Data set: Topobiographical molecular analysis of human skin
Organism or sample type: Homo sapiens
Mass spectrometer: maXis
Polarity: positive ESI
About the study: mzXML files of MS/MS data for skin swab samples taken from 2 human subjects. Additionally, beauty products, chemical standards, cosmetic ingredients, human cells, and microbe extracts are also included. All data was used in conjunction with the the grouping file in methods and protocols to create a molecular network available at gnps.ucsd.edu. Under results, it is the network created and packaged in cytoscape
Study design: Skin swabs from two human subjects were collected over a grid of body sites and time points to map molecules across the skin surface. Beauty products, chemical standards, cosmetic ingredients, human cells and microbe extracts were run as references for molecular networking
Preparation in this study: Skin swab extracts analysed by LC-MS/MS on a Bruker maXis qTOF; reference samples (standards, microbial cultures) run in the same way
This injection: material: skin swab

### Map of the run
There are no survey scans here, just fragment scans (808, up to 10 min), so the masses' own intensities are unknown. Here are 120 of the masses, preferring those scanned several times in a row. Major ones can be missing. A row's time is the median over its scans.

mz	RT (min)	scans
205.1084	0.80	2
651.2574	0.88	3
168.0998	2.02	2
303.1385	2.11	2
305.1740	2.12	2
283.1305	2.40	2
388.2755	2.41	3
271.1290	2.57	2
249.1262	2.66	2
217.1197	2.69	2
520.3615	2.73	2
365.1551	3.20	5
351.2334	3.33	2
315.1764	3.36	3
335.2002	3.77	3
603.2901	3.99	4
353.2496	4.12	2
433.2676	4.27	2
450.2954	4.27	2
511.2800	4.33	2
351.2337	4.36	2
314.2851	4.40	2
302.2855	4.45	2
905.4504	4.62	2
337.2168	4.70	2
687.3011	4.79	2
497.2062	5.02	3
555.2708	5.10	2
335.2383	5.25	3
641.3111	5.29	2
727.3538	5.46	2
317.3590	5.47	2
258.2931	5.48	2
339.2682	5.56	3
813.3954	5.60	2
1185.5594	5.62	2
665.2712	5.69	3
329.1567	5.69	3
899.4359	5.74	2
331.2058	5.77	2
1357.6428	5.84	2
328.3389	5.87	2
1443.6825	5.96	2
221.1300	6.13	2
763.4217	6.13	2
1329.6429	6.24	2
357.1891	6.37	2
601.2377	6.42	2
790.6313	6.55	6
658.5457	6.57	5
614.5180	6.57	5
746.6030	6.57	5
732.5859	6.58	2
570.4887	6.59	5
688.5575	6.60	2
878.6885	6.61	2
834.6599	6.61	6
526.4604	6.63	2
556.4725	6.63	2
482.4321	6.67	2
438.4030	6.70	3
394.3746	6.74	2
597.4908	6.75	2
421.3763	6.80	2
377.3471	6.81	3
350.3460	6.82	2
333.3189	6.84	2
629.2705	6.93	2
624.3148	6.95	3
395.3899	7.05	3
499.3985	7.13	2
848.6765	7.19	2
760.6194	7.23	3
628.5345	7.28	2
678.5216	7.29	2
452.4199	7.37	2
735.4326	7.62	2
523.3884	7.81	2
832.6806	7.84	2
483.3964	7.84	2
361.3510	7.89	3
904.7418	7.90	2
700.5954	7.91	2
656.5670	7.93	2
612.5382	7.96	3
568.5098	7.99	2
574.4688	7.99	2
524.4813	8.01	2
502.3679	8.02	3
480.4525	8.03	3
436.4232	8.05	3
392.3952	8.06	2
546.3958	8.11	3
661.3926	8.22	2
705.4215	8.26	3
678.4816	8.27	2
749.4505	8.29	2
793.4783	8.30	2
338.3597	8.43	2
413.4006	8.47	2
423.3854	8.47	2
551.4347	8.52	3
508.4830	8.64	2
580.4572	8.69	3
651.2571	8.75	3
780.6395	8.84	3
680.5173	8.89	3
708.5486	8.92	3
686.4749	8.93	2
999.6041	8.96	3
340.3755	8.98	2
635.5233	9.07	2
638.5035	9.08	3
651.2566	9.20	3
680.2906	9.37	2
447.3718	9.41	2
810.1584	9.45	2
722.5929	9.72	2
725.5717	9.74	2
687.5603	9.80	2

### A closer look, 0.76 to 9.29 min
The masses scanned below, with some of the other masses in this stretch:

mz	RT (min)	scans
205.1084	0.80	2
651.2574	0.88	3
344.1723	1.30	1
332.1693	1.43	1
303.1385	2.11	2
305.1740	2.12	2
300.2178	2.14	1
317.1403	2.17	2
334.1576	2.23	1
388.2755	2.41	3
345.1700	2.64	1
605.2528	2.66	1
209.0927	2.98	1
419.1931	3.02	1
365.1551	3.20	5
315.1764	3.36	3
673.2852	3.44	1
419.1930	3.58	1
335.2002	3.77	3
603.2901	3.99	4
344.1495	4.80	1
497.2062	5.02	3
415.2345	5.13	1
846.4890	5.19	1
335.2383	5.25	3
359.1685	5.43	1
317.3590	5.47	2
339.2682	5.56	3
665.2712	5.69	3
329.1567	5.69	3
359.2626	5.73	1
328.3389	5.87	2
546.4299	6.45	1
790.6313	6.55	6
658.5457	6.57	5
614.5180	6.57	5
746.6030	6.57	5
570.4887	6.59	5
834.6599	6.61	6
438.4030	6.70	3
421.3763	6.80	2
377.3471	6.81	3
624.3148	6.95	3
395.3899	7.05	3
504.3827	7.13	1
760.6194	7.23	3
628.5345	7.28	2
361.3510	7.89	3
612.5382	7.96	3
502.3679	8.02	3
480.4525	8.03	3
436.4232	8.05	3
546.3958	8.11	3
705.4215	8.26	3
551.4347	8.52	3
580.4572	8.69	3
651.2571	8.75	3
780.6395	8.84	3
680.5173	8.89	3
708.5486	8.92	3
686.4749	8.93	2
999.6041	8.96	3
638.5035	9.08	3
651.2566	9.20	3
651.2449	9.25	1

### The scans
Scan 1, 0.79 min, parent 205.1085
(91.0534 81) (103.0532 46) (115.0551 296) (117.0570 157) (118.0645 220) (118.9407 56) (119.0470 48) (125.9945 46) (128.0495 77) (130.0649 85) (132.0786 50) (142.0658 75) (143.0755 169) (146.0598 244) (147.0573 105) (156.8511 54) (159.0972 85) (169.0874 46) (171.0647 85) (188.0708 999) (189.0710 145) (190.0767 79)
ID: Tentative composition C10H13N4O+. Another ion of the same compound would help confirm this.

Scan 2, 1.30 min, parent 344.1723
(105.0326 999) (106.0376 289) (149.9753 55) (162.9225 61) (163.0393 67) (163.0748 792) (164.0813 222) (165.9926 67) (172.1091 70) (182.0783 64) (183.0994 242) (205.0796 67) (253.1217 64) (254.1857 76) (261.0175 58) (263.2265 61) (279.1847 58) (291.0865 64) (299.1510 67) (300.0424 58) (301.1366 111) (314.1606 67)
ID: Tentative composition C16H26NO7+.
Peak formulas, by exact mass:
105.0326: C7H5O+
163.0393: C9H7O3+
163.0748: C10H11O2+
182.0783: C9H12NO3+
183.0994: C10H15O3+
314.1606: C15H24NO6+ (loss of CH2O)

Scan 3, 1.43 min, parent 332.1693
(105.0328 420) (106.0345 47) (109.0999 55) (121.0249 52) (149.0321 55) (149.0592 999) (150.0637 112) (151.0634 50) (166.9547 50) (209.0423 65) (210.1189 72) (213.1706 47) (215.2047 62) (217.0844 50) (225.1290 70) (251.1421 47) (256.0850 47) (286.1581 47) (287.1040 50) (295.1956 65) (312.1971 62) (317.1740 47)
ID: Tentative composition C15H26NO7+. This spectrum alone may not be enough to confirm it.
Peak formulas, by exact mass:
105.0328: C7H5O+
109.0999: C8H13+
149.0592: C9H9O2+
217.0844: C13H13O3+

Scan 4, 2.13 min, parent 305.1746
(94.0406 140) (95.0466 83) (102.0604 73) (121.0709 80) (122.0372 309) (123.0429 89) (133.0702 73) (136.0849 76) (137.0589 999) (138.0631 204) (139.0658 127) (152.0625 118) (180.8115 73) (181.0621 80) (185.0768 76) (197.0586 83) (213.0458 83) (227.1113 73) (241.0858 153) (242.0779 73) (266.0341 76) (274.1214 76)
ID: Tentative composition C18H25O4+.
Peak formulas, by exact mass:
137.0589: C8H9O2+
Structure candidates for C18H24O4 [M+H]+, most likely first:
COc1cc(CCC(=O)C(C)(C)C(=O)C2(C)CC2)ccc1O: 0.10
something else: 0.90

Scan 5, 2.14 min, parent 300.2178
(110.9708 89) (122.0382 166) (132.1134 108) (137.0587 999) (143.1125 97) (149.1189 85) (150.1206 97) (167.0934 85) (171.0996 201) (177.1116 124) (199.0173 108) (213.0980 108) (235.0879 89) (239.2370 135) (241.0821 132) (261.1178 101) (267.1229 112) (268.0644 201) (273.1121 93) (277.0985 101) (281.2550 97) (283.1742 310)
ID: Tentative composition C16H30NO4+.

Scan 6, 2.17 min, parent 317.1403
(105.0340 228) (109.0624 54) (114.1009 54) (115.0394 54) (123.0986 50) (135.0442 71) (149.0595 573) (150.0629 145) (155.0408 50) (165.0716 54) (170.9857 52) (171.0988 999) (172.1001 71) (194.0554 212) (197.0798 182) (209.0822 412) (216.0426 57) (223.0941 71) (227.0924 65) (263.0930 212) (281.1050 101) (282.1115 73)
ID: Ion C18H21O5+, likely [M+H]+ of C18H20O5; structure open. A better scan would help confirm this.
Peak formulas, by exact mass:
105.0340: C7H5O+
109.0624: C7H9O+
115.0394: C5H7O3+
135.0442: C8H7O2+
149.0595: C9H9O2+
171.0988: C9H15O3+
197.0798: C10H13O4+
223.0941: C12H15O4+ (loss of C6H6O)
227.0924: C11H15O5+ (loss of C7H6)
263.0930: C14H15O5+ (loss of C4H6)

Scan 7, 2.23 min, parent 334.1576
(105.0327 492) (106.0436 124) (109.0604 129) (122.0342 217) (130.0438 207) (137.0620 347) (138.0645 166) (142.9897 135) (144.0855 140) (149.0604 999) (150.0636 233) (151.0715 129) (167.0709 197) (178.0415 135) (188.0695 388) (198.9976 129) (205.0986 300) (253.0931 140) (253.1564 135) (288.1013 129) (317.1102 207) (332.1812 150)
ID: Tentative composition C15H25O8+. The selected precursor is its M+1 isotope peak.

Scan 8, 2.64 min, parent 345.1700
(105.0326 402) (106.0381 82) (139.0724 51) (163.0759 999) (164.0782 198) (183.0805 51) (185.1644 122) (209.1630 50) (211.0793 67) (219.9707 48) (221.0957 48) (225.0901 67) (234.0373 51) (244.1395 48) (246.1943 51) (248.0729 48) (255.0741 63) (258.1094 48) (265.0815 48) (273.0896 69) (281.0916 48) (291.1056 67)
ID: Tentative composition C20H25O5+.
Peak formulas, by exact mass:
105.0326: C7H5O+
163.0759: C10H11O2+
183.0805: C13H11O+
225.0901: C15H13O2+
265.0815: C17H13O3+

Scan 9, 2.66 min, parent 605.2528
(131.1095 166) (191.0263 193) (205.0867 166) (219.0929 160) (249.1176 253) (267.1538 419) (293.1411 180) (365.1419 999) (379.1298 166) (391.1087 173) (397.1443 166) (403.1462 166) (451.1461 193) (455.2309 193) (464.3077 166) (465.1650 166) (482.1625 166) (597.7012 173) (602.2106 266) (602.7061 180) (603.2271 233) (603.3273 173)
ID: Tentative composition C29H42NaO12+. Another ion of the same compound would help confirm this.

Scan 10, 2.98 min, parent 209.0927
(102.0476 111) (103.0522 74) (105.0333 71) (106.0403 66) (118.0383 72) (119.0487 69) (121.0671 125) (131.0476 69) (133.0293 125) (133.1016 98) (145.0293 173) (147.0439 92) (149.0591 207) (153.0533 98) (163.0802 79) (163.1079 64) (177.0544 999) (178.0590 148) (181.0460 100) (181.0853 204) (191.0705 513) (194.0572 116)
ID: Tentative composition C10H13N2O3+. A better scan would help confirm this.

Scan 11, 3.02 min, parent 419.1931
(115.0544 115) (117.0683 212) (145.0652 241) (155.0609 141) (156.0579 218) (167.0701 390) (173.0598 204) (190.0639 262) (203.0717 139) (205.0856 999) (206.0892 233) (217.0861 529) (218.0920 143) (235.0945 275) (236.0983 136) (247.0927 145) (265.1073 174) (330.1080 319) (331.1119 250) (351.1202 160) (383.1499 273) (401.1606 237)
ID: Reads as metal adduct ion.

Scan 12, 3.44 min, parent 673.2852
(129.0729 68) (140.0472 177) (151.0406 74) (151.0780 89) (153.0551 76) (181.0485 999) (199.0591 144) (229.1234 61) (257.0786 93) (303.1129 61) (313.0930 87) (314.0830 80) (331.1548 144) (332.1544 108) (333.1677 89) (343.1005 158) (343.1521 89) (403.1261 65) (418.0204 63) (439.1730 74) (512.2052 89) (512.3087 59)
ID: Tentative composition C35H45O13+.
Peak formulas, by exact mass:
153.0551: C8H9O3+
181.0485: C9H9O4+
199.0591: C9H11O5+
229.1234: C15H17O2+
257.0786: C15H13O4+
303.1129: C24H15+
313.0930: C14H17O8+
333.1677: C19H25O5+
343.1005: C15H19O9+
343.1521: C20H23O5+
439.1730: C25H27O7+
Structure candidates for C35H44O13 [M+H]+, most likely first:
COc1cc(C(=O)OC2C(OCC3(C)CCCC4(C)C5=C(CCC34)C(=O)C3=C(C)C(=O)OC3C5)OC(CO)C(O)C2O)cc(OC)c1O: 0.15
something else: 0.85

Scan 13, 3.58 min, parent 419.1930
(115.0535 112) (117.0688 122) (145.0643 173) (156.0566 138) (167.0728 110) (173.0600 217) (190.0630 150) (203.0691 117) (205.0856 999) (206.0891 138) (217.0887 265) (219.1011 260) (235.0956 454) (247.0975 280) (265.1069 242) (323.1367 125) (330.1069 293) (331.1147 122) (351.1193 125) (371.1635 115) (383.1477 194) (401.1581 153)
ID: Reads as metal adduct ion.

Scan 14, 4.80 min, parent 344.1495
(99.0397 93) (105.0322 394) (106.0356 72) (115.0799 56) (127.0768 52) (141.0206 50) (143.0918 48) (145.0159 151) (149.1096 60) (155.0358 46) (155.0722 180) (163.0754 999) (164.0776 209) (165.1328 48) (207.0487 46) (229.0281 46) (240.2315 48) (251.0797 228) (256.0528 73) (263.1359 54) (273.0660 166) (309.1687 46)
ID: Ion C19H22NO5+, likely [M+H]+ of C19H21NO5; structure open.
Peak formulas, by exact mass:
105.0322: C7H5O+
163.0754: C10H11O2+

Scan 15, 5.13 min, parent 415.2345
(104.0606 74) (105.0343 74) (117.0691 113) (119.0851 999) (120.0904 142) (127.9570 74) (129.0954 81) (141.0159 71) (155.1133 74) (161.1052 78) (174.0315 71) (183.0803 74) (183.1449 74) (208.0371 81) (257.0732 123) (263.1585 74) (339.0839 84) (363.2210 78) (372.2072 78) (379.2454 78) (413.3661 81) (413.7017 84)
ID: Tentative composition C27H31N2O2+. A better scan would help confirm this.
Peak formulas, by exact mass:
105.0343: C7H5O+
117.0691: C9H9+
119.0851: C9H11+
161.1052: C10H13N2+
183.0803: C13H11O+

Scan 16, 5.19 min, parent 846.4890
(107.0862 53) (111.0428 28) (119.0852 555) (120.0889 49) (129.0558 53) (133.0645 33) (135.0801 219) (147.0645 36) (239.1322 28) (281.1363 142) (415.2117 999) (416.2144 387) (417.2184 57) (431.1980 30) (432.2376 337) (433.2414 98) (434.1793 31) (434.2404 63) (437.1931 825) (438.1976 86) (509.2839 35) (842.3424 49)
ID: [2M+NH4]+ of C27H30N2O2; a weak lead is Asimadoline, CN(C(=O)C(c1ccccc1)c1ccccc1)C(CN1CCC(O)C1)c1ccccc1 or something close to it. Another ion of the same compound would help confirm this.
Peak formulas, by exact mass:
107.0862: C8H11+
119.0852: C9H11+
135.0801: C9H11O+
281.1363: C16H17N4O+
437.1931: C27H25N4O2+

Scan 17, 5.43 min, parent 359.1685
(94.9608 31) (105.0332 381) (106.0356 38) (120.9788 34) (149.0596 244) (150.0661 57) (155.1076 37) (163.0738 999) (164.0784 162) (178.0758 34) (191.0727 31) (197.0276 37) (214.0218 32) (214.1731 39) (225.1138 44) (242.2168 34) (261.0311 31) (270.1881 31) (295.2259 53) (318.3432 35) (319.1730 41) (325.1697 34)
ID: Tentative composition C17H27O8+. Another ion of the same compound would help confirm this.
Peak formulas, by exact mass:
105.0332: C7H5O+
149.0596: C9H9O2+
163.0738: C10H11O2+

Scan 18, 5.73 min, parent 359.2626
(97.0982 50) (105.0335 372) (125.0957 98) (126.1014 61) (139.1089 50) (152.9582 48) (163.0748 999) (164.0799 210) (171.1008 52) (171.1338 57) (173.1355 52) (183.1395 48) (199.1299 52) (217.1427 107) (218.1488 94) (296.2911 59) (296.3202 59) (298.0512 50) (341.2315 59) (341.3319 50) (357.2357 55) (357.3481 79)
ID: Tentative composition C19H36NO5+. The selected precursor is its M+1 isotope peak.

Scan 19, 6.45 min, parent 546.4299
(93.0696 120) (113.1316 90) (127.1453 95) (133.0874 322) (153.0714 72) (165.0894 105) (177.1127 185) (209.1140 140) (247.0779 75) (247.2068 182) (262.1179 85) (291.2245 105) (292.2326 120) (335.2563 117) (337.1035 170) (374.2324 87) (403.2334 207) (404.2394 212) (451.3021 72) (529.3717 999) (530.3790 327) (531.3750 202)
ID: Tentative composition C30H60NO7+. A better scan would help confirm this. Some main peaks are unassigned, so the spectrum may be mixed.

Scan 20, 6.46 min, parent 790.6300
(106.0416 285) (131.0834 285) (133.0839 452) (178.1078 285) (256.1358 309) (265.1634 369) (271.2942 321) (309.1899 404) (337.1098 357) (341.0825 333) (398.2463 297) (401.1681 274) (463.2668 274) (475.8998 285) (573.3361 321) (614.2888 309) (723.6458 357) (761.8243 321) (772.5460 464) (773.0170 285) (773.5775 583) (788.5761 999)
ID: Tentative composition C44H89NO8P+. A better scan would help confirm this.

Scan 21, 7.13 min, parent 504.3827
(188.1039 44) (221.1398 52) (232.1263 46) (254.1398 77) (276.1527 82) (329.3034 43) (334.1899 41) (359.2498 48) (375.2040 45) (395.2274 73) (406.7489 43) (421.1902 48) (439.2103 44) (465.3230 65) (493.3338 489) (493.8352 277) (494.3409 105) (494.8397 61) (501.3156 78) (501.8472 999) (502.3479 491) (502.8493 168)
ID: Tentative composition C25H55NNaO7+. Another ion of the same compound would help confirm this. Some main peaks are unassigned, so the spectrum may be mixed.

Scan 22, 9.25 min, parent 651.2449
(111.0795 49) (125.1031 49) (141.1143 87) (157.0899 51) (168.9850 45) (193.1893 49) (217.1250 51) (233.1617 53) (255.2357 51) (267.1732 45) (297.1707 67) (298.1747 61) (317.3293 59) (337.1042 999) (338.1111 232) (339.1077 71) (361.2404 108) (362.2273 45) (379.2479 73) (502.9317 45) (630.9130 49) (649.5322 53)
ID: Tentative composition C32H46Cl2NaO8+. Another ion of the same compound would help confirm this.
Peak formulas, by exact mass:
111.0795: C7H11O+
361.2404: C21H39Cl2+

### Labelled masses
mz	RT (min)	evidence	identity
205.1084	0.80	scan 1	tentatively C10H13N4O+
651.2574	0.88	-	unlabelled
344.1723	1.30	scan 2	tentatively C16H26NO7+
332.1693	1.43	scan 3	tentatively C15H26NO7+
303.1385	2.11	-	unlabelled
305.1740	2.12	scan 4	tentatively C18H25O4+
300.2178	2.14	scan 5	tentatively C16H30NO4+
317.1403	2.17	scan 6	probably C18H20O5 [M+H]+
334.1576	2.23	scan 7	perhaps an isotope peak of C15H25O8+
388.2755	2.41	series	probably a PEG-type polymer or detergent, in a series with steps of C2H4O
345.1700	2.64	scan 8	tentatively C20H25O5+
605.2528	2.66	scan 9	tentatively C29H42NaO12+
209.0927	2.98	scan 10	tentatively C10H13N2O3+
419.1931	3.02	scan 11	probably a metal adduct ion
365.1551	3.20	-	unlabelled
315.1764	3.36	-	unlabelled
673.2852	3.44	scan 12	tentatively C35H45O13+
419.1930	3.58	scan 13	probably a metal adduct ion
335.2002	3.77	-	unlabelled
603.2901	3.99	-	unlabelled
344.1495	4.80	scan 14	probably C19H21NO5 [M+H]+
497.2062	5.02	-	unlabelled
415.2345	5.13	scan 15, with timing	probably [M+H]+ of the molecule that gives 846.4890 (tentatively Asimadoline or an isomer)
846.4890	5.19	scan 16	tentatively Asimadoline or an isomer, C27H30N2O2 [2M+NH4]+
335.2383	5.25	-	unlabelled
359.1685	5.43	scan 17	tentatively C17H27O8+
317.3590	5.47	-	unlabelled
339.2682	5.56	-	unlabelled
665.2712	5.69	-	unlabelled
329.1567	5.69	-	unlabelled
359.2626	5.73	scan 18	perhaps an isotope peak of C19H36NO5+
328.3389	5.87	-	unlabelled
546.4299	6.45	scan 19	tentatively C30H60NO7+ (the spectrum may be mixed), in a PEG-type series, so probably a contaminant
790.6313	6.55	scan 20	tentatively C44H89NO8P+
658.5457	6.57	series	probably a PEG-type polymer or detergent, in a series with steps of C2H4O
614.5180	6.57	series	probably a PEG-type polymer or detergent, in a series with steps of C2H4O
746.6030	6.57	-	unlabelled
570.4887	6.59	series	probably a PEG-type polymer or detergent, in a series with steps of C2H4O
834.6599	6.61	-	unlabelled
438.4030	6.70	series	probably a PEG-type polymer or detergent, in a series with steps of C2H4O
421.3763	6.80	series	probably a PEG-type polymer or detergent, in a series with steps of C2H4O
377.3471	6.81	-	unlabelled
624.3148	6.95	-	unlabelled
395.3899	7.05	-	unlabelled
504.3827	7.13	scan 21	tentatively C25H55NNaO7+ (the spectrum may be mixed)
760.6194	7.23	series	probably a PEG-type polymer or detergent, in a series with steps of C2H4O
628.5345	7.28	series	probably a PEG-type polymer or detergent, in a series with steps of C2H4O
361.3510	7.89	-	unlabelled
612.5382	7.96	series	probably a PEG-type polymer or detergent, in a series with steps of C2H4O
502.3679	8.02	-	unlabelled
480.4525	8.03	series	probably a PEG-type polymer or detergent, in a series with steps of C2H4O
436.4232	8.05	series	probably a PEG-type polymer or detergent, in a series with steps of C2H4O
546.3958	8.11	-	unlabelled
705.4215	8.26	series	probably a PEG-type polymer or detergent, in a series with steps of C2H4O
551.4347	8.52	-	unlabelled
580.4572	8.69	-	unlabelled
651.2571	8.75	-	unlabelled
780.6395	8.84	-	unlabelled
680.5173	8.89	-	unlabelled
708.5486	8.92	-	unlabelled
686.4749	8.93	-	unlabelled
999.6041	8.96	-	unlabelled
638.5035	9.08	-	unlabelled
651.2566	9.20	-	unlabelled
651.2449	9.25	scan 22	tentatively C32H46Cl2NaO8+

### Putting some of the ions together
- At 5.19 min, 2 masses probably come from one molecule, tentatively Asimadoline or an isomer (C27H30N2O2): 846.4890 [2M+NH4]+ and 415.2345 [M+H]+.